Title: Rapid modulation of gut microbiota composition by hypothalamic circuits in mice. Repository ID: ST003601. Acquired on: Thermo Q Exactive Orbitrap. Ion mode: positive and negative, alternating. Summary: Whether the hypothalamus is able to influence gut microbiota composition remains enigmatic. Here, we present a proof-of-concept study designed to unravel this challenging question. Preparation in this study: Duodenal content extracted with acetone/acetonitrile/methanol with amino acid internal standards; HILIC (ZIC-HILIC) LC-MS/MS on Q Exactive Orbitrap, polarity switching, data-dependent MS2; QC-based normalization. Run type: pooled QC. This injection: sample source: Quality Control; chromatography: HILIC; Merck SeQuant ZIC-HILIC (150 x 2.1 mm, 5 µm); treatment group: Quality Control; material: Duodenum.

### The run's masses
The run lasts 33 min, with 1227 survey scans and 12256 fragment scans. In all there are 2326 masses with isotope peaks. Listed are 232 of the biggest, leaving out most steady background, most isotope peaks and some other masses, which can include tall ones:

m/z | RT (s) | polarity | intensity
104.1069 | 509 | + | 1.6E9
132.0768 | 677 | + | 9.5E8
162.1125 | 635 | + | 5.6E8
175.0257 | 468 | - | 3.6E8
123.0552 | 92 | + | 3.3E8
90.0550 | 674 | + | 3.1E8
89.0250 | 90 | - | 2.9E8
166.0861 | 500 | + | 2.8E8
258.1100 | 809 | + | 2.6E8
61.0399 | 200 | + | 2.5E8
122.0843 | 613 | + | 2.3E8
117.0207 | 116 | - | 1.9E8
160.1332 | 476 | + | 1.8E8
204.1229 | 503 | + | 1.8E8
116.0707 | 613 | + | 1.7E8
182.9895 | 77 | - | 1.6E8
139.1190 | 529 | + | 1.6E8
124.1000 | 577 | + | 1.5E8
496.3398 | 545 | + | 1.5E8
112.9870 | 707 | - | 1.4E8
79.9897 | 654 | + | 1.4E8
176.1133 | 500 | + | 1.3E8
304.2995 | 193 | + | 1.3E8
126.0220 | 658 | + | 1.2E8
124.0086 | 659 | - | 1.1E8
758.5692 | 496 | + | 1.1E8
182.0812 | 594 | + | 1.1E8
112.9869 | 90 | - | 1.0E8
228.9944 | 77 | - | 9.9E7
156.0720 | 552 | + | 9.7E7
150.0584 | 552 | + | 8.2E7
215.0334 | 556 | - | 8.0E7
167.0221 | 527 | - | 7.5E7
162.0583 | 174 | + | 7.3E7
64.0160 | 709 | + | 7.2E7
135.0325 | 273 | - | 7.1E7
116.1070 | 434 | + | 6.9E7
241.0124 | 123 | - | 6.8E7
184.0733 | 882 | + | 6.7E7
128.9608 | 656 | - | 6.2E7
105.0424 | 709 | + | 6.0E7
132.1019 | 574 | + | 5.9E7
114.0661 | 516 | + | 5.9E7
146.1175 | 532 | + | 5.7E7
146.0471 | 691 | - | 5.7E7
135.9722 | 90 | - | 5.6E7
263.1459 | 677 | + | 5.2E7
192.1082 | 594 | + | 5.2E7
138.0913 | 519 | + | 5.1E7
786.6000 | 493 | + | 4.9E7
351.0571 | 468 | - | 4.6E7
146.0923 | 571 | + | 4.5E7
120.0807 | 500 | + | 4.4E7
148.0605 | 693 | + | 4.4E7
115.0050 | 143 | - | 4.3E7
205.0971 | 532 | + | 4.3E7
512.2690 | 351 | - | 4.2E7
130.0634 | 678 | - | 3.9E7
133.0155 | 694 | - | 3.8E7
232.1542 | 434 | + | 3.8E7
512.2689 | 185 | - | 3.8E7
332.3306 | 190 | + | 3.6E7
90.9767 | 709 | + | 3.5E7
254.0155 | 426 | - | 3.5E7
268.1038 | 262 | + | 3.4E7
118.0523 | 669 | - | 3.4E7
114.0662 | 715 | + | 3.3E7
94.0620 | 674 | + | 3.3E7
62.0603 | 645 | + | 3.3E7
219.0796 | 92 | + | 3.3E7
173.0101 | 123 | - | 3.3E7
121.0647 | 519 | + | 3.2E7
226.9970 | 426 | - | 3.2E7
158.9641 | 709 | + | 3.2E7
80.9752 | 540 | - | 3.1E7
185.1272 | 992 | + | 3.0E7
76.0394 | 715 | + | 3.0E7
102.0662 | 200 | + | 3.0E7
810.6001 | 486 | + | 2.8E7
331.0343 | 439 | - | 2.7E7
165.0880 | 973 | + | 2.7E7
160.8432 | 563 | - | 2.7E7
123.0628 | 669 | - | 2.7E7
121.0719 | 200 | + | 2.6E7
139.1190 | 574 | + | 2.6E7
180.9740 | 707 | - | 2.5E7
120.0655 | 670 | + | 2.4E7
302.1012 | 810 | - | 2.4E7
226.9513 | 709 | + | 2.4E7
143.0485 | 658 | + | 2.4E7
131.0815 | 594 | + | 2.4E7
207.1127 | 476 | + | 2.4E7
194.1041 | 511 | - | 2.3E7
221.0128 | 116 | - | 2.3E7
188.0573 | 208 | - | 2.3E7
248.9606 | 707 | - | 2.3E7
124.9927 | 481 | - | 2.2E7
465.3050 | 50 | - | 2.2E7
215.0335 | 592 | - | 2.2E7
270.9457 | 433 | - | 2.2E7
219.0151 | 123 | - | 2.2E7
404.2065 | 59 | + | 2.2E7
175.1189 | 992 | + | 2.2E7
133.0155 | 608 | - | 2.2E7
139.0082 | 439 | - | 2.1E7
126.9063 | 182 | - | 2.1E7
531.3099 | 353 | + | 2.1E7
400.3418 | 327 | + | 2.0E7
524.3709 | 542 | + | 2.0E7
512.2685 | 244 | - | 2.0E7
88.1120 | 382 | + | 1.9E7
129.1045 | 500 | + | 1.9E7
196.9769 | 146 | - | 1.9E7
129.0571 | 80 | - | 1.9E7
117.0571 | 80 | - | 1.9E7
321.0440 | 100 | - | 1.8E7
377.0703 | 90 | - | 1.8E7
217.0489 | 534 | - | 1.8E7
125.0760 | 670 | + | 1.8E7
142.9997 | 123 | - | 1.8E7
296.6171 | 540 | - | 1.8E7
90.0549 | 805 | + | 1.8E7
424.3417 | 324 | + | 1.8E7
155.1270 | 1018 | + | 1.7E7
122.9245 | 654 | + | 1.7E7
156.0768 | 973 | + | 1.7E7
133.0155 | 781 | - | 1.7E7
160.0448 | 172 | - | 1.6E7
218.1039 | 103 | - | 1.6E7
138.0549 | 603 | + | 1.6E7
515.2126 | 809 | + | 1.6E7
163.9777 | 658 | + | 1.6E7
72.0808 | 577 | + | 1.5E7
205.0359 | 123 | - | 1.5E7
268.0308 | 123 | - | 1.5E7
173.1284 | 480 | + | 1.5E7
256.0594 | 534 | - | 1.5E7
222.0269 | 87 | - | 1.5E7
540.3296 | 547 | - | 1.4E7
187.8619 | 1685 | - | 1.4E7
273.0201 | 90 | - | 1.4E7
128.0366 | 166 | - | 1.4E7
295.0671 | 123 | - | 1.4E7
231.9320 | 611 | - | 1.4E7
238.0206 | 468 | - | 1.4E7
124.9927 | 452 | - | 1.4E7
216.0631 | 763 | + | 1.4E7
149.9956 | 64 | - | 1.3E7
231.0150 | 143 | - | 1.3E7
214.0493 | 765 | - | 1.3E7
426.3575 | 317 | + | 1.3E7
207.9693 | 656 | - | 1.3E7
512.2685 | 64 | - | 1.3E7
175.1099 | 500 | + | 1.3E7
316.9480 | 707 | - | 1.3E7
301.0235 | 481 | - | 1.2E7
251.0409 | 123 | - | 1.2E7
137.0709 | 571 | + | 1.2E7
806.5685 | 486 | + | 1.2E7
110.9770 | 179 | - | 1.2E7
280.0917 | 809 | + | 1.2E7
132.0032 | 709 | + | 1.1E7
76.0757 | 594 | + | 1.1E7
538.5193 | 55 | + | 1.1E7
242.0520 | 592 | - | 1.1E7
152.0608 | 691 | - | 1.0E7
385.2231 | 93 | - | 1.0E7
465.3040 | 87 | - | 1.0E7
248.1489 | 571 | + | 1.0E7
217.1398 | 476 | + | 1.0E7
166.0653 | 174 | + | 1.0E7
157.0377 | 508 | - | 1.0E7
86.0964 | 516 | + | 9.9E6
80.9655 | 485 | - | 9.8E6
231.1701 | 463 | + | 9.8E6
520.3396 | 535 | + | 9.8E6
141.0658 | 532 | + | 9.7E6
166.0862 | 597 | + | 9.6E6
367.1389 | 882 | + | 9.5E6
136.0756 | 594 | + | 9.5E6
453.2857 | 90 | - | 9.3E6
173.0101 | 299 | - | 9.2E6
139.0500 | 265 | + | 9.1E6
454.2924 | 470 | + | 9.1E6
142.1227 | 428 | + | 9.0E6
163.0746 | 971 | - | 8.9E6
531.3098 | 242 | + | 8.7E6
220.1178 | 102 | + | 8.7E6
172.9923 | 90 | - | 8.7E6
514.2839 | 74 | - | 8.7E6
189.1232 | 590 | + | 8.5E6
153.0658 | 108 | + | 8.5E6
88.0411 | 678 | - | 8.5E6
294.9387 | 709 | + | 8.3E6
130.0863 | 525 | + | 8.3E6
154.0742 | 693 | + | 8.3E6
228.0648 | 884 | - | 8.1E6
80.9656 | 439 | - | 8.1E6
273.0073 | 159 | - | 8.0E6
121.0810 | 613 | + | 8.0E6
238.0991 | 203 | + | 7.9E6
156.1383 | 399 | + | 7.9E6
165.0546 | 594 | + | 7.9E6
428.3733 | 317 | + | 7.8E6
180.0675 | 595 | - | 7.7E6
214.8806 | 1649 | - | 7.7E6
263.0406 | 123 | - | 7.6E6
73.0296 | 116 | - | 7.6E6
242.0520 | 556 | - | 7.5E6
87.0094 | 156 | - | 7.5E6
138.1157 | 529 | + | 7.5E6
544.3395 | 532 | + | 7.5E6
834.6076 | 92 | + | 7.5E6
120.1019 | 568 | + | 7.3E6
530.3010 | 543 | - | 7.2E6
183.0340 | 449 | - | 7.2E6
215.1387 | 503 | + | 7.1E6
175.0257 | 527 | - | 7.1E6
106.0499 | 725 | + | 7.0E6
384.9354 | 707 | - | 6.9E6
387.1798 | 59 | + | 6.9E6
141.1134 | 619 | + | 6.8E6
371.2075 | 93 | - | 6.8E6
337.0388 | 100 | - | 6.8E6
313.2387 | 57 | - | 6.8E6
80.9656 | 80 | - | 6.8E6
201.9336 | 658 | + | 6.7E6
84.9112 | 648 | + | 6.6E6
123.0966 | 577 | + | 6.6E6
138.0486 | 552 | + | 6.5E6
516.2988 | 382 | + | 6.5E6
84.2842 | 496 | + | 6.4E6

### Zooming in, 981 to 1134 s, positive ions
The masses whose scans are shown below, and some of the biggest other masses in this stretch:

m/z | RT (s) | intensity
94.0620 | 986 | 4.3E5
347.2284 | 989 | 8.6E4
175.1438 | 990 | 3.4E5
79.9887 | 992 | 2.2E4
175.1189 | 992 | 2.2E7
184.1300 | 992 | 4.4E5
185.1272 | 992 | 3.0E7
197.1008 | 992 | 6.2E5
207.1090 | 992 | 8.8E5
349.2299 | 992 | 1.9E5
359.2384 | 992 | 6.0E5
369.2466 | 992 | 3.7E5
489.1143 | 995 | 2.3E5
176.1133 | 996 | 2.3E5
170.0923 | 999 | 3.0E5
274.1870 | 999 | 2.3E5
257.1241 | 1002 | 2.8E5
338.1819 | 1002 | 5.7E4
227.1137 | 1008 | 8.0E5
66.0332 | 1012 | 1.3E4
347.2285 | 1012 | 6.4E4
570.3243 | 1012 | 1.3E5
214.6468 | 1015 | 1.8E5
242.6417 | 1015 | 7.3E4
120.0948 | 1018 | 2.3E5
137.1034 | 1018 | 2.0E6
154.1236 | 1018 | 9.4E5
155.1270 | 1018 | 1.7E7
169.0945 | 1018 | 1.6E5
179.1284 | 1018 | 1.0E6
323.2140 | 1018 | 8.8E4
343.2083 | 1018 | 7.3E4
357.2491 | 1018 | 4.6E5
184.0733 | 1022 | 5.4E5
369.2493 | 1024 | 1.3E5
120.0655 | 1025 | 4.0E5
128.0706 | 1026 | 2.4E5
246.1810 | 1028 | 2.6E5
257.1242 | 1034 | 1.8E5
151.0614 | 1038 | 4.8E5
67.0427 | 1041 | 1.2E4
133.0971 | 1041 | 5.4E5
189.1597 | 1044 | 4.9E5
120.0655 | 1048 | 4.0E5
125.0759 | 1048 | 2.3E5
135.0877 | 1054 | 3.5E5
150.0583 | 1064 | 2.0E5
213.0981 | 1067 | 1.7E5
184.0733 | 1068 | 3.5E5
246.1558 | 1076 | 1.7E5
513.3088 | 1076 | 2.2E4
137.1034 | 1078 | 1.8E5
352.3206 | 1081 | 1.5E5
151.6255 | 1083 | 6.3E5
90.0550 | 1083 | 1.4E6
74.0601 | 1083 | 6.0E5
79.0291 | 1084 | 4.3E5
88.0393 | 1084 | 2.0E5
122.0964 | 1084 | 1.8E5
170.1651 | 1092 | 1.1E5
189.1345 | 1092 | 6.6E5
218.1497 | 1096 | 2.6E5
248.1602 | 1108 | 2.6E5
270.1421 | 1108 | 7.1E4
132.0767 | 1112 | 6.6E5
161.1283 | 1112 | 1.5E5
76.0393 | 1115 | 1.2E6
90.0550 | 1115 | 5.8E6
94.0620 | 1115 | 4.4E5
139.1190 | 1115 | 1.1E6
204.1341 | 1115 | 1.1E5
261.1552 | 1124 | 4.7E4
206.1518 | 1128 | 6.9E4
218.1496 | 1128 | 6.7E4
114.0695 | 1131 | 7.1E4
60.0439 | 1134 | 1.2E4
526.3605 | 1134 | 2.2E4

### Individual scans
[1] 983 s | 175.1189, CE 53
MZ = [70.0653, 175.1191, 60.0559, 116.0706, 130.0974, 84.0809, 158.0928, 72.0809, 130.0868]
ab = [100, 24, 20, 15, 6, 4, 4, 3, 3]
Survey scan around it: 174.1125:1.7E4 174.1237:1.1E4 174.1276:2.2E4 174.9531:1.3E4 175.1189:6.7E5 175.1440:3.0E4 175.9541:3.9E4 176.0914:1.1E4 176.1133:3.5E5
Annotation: C6H14N4O2, seen as [M+H]+. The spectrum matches Arginine, N=C(N)NCCCC(N)C(=O)O (MSI level 2). A positional isomer or stereoisomer could give the same spectrum.
Fragment ions:
  175.1191 C6H15N4O2+ (precursor)
  158.0928 C6H12N3O2+ loss of NH3
  130.0974 C5H12N3O+ loss of CH3NO
  116.0706 C5H10NO2+ from *CCCC(N)C(=O)O
  72.0809 C4H10N+
  70.0653 C4H8N+

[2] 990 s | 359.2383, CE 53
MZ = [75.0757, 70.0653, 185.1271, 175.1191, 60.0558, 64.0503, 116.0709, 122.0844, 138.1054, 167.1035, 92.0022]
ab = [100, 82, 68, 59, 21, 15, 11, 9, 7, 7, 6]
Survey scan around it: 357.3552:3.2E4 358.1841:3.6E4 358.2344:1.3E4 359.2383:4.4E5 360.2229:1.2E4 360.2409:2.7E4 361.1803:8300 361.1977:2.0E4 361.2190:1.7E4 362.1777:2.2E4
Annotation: Unknown.

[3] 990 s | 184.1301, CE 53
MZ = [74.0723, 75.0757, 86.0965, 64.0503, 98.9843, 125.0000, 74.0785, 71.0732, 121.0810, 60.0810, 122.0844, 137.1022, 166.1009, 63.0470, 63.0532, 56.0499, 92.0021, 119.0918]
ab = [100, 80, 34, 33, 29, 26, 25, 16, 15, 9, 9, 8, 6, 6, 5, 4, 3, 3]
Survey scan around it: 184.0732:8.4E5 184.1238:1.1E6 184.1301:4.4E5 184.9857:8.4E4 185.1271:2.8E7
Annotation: No confident match or formula. The spectrum may be mixed.

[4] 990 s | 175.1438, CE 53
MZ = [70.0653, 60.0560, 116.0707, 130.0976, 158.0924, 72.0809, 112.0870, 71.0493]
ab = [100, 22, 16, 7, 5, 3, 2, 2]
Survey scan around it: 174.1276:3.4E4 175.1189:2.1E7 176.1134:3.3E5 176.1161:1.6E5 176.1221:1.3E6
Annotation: Composition C8H19N2O2+; not identified further. Confidence 1.00.
Fragment ions:
  116.0707 C5H10NO2+ loss of C3H9N
  70.0653 C4H8N+

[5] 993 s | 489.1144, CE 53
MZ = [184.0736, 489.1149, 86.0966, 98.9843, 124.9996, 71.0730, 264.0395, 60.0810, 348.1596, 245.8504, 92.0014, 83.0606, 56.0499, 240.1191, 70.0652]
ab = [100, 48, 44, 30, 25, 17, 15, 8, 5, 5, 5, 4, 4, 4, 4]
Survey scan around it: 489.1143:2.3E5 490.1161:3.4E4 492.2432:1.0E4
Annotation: Putatively Citicoline (C14H26N4O11P2, [M+H]+): C[N+](C)(C)CCOP(=O)([O-])OP(=O)(O)OCC1OC(n2ccc(N)nc2=O)C(O)C1O Stereochemistry is not determined.
Fragment ions:
  489.1149 C14H27N4O11P2+ (precursor)
  264.0395 C5H16NO7P2+ from *OP(=O)(O)OP(=O)([O-])OCC[N+](C)(C)C
  184.0736 C5H15NO4P+ phosphocholine head group
  124.9996 C2H6O4P+
  98.9843 H4O4P+
  86.0966 C5H12N+
  70.0652 C4H8N+
  60.0810 C3H10N+ protonated trimethylamine
  56.0499 C3H6N+

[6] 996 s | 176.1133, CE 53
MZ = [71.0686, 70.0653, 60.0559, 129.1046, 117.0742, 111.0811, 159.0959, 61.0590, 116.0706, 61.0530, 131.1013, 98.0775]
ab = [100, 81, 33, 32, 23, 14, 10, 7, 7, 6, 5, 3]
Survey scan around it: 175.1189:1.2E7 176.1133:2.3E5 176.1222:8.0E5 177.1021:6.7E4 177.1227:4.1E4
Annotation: Unassigned. The spectrum may be mixed.

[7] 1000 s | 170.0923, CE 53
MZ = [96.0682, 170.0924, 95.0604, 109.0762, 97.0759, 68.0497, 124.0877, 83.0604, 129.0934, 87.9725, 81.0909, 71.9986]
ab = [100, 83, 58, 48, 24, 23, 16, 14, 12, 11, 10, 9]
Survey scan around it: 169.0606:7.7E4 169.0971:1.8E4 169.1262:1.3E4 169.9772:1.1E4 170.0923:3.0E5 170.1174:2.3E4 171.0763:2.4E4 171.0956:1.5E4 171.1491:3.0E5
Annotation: Tentative: 3-methylhistidine (C7H11N3O2, [M+H]+), Cn1cncc1CC(N)C(=O)O, or a close isomer. Ambiguous: 1-Methyl-L-histidine (Cn1cnc(CC(N)C(=O)O)c1) fits too.
Fragment ions:
  170.0924 C7H12N3O2+ (precursor)
  109.0762 C6H9N2+ loss of CH3NO2
  97.0759 C5H9N2+ loss of C2H3NO2
  95.0604 C5H7N2+ loss of C2H5NO2
  83.0604 C4H7N2+ loss of C3H5NO2
  68.0497 C4H6N+

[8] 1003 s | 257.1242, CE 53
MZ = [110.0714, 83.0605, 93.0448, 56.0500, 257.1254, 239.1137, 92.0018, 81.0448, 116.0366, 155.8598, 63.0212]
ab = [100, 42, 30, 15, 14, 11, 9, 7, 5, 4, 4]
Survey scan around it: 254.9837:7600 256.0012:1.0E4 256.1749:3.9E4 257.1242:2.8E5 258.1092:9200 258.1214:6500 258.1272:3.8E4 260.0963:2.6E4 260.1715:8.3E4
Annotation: Ion C10H17N4O4+, likely [M+H]+ of C10H16N4O4; structure open. Confidence 0.96.
Chance of each structure for C10H16N4O4 [M+H]+:
  0.42 Histidylthreonine, CC(O)C(NC(=O)C(N)Cc1c[nH]cn1)C(=O)O
  0.07 Thr-His, CC(O)C(N)C(=O)NC(Cc1cnc[nH]1)C(=O)O
  0.51 something else
Fragment ions:
  257.1254 C10H17N4O4+ (precursor)
  239.1137 C10H15N4O3+ loss of H2O
  110.0714 C5H8N3+
  93.0448 C5H5N2+
  83.0605 C4H7N2+
  81.0448 C4H5N2+
  56.0500 C3H6N+

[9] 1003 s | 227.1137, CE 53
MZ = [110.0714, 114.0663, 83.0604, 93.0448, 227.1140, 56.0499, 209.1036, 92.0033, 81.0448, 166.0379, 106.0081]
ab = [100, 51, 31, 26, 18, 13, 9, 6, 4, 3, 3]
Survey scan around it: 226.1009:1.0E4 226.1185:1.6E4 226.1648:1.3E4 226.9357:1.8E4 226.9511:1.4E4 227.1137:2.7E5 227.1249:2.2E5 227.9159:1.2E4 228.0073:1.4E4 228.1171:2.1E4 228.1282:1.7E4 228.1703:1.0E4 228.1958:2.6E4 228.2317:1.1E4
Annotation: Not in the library, but it fragments like N-Acetyl-L-carnosine (CC(=O)NCCC(=O)NC(Cc1c[nH]cn1)C(=O)O) offset by -42.0106 = -C2H2O. So [M+H]+ of C9H14N4O3. Suggests an acetyl group removed. The scaffold is a hypothesis.
Fragment ions:
  227.1140 C9H15N4O3+ (precursor)
  209.1036 C9H13N4O2+ loss of H2O
  114.0663 C4H8N3O+
  110.0714 C5H8N3+
  93.0448 C5H5N2+
  83.0604 C4H7N2+
  81.0448 C4H5N2+
  56.0499 C3H6N+

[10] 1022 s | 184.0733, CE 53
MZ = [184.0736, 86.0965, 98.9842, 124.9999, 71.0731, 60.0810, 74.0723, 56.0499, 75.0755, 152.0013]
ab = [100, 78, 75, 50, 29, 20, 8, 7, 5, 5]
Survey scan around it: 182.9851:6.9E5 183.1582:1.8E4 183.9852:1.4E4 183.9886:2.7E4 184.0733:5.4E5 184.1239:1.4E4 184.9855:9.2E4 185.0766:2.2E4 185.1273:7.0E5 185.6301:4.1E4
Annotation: C5H15NO4P, seen as [M]+; assigned to Phosphocholine, C[N+](C)(C)CCOP(=O)([O-])O. Confidence 0.95.
Chance of each structure for C5H14NO4P [M]+:
  0.95 Phosphocholine, C[N+](C)(C)CCOP(=O)([O-])O
  0.05 something else
Fragment ions:
  184.0736 C5H15NO4P+ (precursor)
  124.9999 C2H6O4P+ loss of C3H9N
  98.9842 H4O4P+ loss of C5H11N
  86.0965 C5H12N+ loss of H3PO4
  60.0810 C3H10N+ protonated trimethylamine
  56.0499 C3H6N+

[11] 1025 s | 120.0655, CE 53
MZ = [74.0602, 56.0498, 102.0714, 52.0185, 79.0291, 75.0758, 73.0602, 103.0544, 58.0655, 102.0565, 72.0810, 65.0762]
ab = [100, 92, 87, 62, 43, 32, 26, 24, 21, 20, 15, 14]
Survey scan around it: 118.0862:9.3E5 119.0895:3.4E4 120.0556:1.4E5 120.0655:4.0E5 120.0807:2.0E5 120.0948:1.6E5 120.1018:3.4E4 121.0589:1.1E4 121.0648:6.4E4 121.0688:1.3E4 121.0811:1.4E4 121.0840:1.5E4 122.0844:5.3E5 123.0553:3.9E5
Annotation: Ion C4H10NO3+, likely [M+H]+ of C4H9NO3; structure open. Confidence 1.00.
Chance of each structure for C4H9NO3 [M+H]+:
  0.19 threonine, CC(O)C(N)C(=O)O
  0.05 N-Methylserine, CNC(CO)C(=O)O
  0.05 O=C(O)CNCCO
  0.04 Homoserine, NC(CCO)C(=O)O
  0.04 3-amino-3-hydroxy-2-methylpropanoic acid, CC(C(=O)O)C(N)O
  0.63 something else
Fragment ions:
  74.0602 C3H8NO+ loss of CH2O2
  58.0655 C3H8N+ loss of CH2O3
  56.0498 C3H6N+ loss of CH2O2 + H2O
  52.0185 C3H2N+

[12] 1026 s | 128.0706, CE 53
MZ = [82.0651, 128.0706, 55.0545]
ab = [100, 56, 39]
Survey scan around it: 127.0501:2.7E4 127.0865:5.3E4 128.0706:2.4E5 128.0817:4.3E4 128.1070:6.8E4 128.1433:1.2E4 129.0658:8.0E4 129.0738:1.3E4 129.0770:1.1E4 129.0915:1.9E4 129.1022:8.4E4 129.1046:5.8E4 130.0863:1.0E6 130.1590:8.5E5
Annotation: Composition C6H10NO2+; not identified further. Confidence 1.00.
Chance of each structure:
  0.31 O=C(O)C1=NCCCC1 as [M+H]+
  0.07 Isoguvacine, O=C(O)C1=CCNCC1 as [M+H]+
  0.04 O=C(O)C1CCC(O)CN1 as [M+H-H2O]+
  0.04 4-Methylene-proline, C=C1CNC(C(=O)O)C1 as [M+H]+
  0.54 something else
Fragment ions:
  128.0706 C6H10NO2+ (precursor)
  82.0651 C5H8N+ loss of CH2O2
  55.0545 C4H7+ loss of C2H3NO2

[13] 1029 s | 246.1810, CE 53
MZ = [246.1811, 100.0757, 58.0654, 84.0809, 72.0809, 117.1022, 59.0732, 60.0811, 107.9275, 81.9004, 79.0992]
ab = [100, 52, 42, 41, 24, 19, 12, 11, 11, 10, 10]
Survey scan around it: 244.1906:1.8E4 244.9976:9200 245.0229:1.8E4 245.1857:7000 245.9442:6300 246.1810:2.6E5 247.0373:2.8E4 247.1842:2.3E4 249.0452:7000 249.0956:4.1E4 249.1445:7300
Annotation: Tentatively C[N+](C)(C)CC(=O)NCCCCC(N)C(=O)O (C11H24N3O3, [M]+). Confidence 0.59.
Chance of each structure for C11H24N3O3 [M]+:
  0.59 C[N+](C)(C)CC(=O)NCCCCC(N)C(=O)O
  0.05 C[N+](C)(C)CC(=O)NC(CCCCN)C(=O)O (in silico)
  0.36 something else
Fragment ions:
  246.1811 C11H24N3O3+ (precursor)
  117.1022 C5H13N2O+
  100.0757 C5H10NO+
  84.0809 C5H10N+
  72.0809 C4H10N+
  60.0811 C3H10N+
  58.0654 C3H8N+

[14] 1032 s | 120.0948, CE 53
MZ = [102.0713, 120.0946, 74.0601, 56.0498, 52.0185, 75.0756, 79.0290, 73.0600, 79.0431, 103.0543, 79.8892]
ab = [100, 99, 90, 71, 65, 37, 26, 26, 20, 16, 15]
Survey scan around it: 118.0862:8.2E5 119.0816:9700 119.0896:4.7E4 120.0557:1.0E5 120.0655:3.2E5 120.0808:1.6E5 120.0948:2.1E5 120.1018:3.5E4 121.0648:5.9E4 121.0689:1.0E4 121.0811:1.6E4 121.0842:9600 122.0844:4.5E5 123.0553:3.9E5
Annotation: No annotation. The spectrum may be mixed.

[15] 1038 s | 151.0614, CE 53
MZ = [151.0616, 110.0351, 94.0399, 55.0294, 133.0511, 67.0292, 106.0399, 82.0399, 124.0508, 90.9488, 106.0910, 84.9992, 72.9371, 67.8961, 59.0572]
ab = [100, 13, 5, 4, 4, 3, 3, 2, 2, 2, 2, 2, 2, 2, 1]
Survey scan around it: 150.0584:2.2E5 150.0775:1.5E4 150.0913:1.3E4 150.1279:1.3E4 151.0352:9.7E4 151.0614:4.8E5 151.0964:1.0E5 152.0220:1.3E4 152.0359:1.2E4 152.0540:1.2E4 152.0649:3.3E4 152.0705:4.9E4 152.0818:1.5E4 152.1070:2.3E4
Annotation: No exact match. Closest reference: Hypoxanthine, O=c1[nH]cnc2[nH]cnc12 ([M+H]+ 137.0458), shifted by +14.0157 (+CH2). Ion C6H7N4O+, neutral C6H6N4O. Treat the relationship as a lead only.
Fragment ions:
  151.0616 C6H7N4O+ (precursor)
  133.0511 C6H5N4+ loss of H2O
  124.0508 C5H6N3O+ loss of HCN
  110.0351 C4H4N3O+ loss of C2H3N
  106.0399 C5H4N3+ loss of CH3NO
  94.0399 C4H4N3+ loss of C2H3NO
  82.0399 C3H4N3+ loss of C3H3NO
  67.0292 C3H3N2+ loss of C3H4N2O
  55.0294 C2H3N2+ loss of C4H4N2O

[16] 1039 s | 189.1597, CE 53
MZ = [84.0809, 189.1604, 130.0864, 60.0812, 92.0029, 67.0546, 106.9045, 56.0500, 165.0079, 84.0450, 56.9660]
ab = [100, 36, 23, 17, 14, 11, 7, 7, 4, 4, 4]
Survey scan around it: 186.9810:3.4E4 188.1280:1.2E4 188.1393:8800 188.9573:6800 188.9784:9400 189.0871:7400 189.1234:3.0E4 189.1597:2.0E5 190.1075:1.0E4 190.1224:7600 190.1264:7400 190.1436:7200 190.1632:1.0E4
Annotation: [M+H]+, C9H20N2O2, C[N+](C)(C)CCCCC(N)C(=O)[O-], Nepsilon,nepsilon,nepsilon-trimethyllysine [level 2].
Fragment ions:
  189.1604 C9H21N2O2+ (precursor)
  130.0864 C6H12NO2+ loss of C3H9N
  84.0809 C5H10N+
  67.0546 C5H7+
  60.0812 C3H10N+ protonated trimethylamine
  56.0500 C3H6N+

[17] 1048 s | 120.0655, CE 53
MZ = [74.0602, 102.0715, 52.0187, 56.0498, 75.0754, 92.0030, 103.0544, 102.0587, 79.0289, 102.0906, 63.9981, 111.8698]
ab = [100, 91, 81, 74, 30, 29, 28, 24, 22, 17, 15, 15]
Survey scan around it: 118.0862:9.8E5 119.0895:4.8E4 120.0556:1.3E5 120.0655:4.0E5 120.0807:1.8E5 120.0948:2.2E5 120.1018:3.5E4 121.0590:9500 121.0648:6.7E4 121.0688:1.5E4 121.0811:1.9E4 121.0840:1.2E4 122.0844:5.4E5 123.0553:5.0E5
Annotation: Ion C4H10NO3+, likely [M+H]+ of C4H9NO3; structure open. The spectrum may be mixed.

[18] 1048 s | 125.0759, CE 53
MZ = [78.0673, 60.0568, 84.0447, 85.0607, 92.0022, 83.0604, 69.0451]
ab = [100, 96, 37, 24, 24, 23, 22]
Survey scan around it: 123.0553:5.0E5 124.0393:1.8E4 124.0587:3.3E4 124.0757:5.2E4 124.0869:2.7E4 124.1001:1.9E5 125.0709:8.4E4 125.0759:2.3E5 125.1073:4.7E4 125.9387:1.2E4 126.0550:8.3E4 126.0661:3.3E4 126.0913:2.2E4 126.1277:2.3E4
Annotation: Not annotated.

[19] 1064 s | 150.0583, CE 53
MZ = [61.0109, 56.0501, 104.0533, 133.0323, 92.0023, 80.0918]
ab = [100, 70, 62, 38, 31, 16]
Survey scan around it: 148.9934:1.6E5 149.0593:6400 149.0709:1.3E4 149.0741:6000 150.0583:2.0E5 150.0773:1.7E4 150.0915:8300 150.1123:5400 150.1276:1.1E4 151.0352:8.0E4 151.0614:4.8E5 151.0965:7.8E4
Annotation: Losses from the precursor: NH3 to 133.0323, CH2O2 to 104.0533.

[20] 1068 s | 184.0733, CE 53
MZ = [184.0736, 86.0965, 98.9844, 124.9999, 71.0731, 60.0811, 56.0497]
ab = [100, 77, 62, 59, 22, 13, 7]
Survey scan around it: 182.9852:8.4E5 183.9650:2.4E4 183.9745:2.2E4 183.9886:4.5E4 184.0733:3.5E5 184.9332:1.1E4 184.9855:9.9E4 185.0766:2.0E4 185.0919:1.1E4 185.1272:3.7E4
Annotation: C5H15NO4P, seen as [M]+; assigned to Phosphocholine, C[N+](C)(C)CCOP(=O)([O-])O. Confidence 0.96.
Chance of each structure for C5H14NO4P [M]+:
  0.96 Phosphocholine, C[N+](C)(C)CCOP(=O)([O-])O
  0.04 something else
Fragment ions:
  184.0736 C5H15NO4P+ (precursor)
  124.9999 C2H6O4P+ loss of C3H9N
  98.9844 H4O4P+ loss of C5H11N
  86.0965 C5H12N+ loss of H3PO4
  60.0811 C3H10N+ protonated trimethylamine
  56.0497 C3H6N+

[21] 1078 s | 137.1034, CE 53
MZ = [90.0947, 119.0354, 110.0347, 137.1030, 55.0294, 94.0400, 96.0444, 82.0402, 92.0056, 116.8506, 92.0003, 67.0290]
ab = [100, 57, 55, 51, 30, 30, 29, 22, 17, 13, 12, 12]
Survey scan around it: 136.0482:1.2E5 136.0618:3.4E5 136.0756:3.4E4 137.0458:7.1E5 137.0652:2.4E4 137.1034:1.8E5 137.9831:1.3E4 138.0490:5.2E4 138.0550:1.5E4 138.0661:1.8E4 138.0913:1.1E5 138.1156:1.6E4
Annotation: Unknown. The spectrum may be mixed.

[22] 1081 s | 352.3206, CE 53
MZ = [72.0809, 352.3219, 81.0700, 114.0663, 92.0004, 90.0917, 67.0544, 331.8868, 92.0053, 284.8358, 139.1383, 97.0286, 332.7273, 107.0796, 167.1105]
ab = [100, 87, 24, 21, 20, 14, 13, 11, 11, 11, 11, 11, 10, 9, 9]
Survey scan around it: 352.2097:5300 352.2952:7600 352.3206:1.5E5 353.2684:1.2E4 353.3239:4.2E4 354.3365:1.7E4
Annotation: [M+H]+ of C22H41NO2; a weak lead is 2-(dimethylamino)ethyl (9Z,12Z)-octadeca-9,12-dienoate, CCCCCC=CCC=CCCCCCCCC(=O)OCCN(C)C or something close to it. Confidence 0.51. Class: Fatty Acyls. This scan alone may not settle the call.
Fragment ions:
  352.3219 C22H42NO2+ (precursor)
  97.0286 C5H5O2+
  90.0917 C4H12NO+
  81.0700 C6H9+
  72.0809 C4H10N+
  67.0544 C5H7+

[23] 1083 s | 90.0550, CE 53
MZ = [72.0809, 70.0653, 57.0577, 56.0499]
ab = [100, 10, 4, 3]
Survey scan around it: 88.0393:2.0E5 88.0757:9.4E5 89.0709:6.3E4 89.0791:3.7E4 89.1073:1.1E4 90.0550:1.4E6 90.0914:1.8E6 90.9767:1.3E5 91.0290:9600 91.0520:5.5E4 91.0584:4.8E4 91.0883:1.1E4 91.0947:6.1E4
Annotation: Composition C3H8NO2+; not identified further. Much of the strong signal is not assigned to this ion. The spectrum may be mixed.

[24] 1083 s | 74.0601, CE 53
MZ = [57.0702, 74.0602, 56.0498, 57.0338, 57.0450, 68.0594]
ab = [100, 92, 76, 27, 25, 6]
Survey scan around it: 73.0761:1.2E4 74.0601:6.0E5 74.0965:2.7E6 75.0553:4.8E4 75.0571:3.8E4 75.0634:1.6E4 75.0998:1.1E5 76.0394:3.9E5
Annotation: Ion C3H8NO+, likely [M+H]+ of C3H7NO; structure open. The spectrum may be mixed.

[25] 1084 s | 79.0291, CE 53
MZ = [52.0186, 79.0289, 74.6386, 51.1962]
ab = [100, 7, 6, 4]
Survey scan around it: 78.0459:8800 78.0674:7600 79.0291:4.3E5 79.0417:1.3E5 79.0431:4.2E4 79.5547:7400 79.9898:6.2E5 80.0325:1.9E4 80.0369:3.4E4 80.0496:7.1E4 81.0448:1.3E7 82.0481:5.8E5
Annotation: Ion C4H3N2+, likely [M+H]+ of C4H2N2; structure open. This scan alone may not settle the call. Confidence 0.78.
Fragment ions:
  79.0289 C4H3N2+ (precursor)
  52.0186 C3H2N+ loss of HCN

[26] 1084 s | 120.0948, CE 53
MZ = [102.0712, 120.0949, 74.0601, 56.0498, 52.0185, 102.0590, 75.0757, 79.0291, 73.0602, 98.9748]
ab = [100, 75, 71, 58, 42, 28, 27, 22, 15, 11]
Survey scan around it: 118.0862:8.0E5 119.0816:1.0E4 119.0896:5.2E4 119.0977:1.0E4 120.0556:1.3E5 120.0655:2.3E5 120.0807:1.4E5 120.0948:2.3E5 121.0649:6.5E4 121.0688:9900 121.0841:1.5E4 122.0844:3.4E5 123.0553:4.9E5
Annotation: Unassigned. The spectrum may be mixed.

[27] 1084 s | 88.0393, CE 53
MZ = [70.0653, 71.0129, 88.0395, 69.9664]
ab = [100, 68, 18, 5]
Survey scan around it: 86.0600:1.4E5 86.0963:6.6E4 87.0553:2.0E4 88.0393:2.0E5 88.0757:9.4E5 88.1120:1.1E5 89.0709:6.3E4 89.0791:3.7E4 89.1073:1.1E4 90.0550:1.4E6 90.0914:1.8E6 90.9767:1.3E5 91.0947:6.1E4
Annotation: Composition C3H6NO2+; not identified further. The spectrum may be mixed.

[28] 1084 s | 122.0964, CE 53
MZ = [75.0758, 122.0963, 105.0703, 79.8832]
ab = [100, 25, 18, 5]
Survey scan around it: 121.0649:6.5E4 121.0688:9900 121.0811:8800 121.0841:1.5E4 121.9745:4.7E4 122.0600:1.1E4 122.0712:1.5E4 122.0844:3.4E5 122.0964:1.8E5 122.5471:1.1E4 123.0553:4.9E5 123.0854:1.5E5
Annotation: Best ion formula, uncertain: C8H12N+. Much of the strong signal is not assigned to this ion. The spectrum may be mixed.

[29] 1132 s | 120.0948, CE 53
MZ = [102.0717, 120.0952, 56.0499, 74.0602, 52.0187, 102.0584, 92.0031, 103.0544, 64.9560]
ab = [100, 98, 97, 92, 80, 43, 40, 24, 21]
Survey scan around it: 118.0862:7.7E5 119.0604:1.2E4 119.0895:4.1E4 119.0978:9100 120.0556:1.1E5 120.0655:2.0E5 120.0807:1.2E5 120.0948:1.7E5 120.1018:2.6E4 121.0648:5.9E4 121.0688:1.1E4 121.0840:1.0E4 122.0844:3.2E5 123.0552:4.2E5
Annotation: Unknown. The spectrum may be mixed.

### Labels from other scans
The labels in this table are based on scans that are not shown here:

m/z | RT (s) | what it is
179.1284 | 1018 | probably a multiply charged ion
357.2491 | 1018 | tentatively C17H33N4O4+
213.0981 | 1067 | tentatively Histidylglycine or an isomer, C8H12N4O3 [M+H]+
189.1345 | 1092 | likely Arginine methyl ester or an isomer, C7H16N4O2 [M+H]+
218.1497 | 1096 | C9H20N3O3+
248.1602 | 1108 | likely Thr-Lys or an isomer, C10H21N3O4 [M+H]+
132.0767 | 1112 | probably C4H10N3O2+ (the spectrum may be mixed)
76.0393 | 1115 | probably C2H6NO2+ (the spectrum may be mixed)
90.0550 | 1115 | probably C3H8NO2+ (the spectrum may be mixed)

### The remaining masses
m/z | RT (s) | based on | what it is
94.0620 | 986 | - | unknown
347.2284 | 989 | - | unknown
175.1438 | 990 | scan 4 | C8H19N2O2+
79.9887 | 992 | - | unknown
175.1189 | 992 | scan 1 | putatively Arginine, C6H14N4O2 [M+H]+
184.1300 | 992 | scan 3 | unknown
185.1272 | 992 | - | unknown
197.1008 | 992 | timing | probably [M+Na]+ of the molecule that gives 175.1189 (putatively Arginine)
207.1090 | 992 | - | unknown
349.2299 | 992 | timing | probably [2M+H]+ of the molecule that gives 175.1189 (putatively Arginine)
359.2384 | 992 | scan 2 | unknown
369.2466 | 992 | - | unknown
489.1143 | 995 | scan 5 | putatively Citicoline, C14H26N4O11P2 [M+H]+
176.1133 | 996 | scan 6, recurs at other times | unknown (perhaps background, or a peak's tail)
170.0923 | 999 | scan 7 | tentatively 3-methylhistidine or an isomer, C7H11N3O2 [M+H]+
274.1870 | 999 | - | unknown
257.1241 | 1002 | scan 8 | probably C10H16N4O4 [M+H]+
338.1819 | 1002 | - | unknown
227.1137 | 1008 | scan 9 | probably C9H14N4O3 [M+H]+
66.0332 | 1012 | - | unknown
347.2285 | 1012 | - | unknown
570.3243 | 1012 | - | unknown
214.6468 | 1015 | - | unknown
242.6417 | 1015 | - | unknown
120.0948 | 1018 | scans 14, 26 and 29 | unknown
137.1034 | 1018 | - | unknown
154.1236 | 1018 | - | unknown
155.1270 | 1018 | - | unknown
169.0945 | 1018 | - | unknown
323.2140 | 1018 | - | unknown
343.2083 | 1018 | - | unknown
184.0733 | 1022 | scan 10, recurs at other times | Phosphocholine, C5H15NO4P [M]+ (perhaps background, or a peak's tail)
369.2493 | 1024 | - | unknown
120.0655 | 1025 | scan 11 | probably C4H9NO3 [M+H]+
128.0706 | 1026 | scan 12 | C6H10NO2+
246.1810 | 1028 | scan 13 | tentatively C[N+](C)(C)CC(=O)NCCCCC(N)C(=O)O, C11H24N3O3 [M]+
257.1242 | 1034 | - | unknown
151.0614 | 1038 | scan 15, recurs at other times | probably C6H6N4O [M+H]+ (perhaps background, or a peak's tail)
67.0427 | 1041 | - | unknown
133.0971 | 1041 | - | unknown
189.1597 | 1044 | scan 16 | putatively Nepsilon,nepsilon,nepsilon-trimethyllysine, C9H20N2O2 [M+H]+
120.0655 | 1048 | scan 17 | probably C4H9NO3 [M+H]+ (the spectrum may be mixed)
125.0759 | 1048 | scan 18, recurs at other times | unknown (perhaps background, or a peak's tail)
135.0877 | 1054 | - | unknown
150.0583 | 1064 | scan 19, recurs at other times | unknown (perhaps background, or a peak's tail)
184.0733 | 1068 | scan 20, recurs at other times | Phosphocholine, C5H15NO4P [M]+ (perhaps background, or a peak's tail)
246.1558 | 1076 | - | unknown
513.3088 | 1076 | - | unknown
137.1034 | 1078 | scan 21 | unknown
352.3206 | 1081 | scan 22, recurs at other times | tentatively 2-(dimethylamino)ethyl (9Z,12Z)-octadeca-9,12-dienoate or an isomer, C22H41NO2 [M+H]+ (perhaps background, or a peak's tail)
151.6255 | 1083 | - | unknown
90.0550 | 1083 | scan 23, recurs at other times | probably C3H8NO2+ (the spectrum may be mixed) (perhaps background, or a peak's tail)
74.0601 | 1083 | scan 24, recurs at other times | probably C3H7NO [M+H]+ (the spectrum may be mixed) (perhaps background, or a peak's tail)
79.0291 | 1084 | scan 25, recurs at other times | probably C4H2N2 [M+H]+ (perhaps background, or a peak's tail)
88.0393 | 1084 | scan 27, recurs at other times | probably C3H6NO2+ (the spectrum may be mixed) (perhaps background, or a peak's tail)
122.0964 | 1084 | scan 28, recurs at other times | tentatively C8H12N+ (the spectrum may be mixed) (perhaps background, or a peak's tail)
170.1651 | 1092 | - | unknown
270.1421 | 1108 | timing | probably [M+Na]+ of the molecule that gives 248.1602 (likely Thr-Lys or an isomer)
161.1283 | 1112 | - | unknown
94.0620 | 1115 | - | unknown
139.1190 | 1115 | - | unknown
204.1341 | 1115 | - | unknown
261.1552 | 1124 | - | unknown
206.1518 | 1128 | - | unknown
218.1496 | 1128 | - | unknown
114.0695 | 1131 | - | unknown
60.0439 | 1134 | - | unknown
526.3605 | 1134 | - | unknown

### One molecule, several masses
- At 992 s, 3 masses probably come from one molecule, putatively Arginine (C6H14N4O2): 175.1189 [M+H]+, 197.1008 [M+Na]+ and 349.2299 [2M+H]+.
- At 1108 s, 2 masses probably come from one molecule, likely Thr-Lys or an isomer (C10H21N3O4): 248.1602 [M+H]+ and 270.1421 [M+Na]+.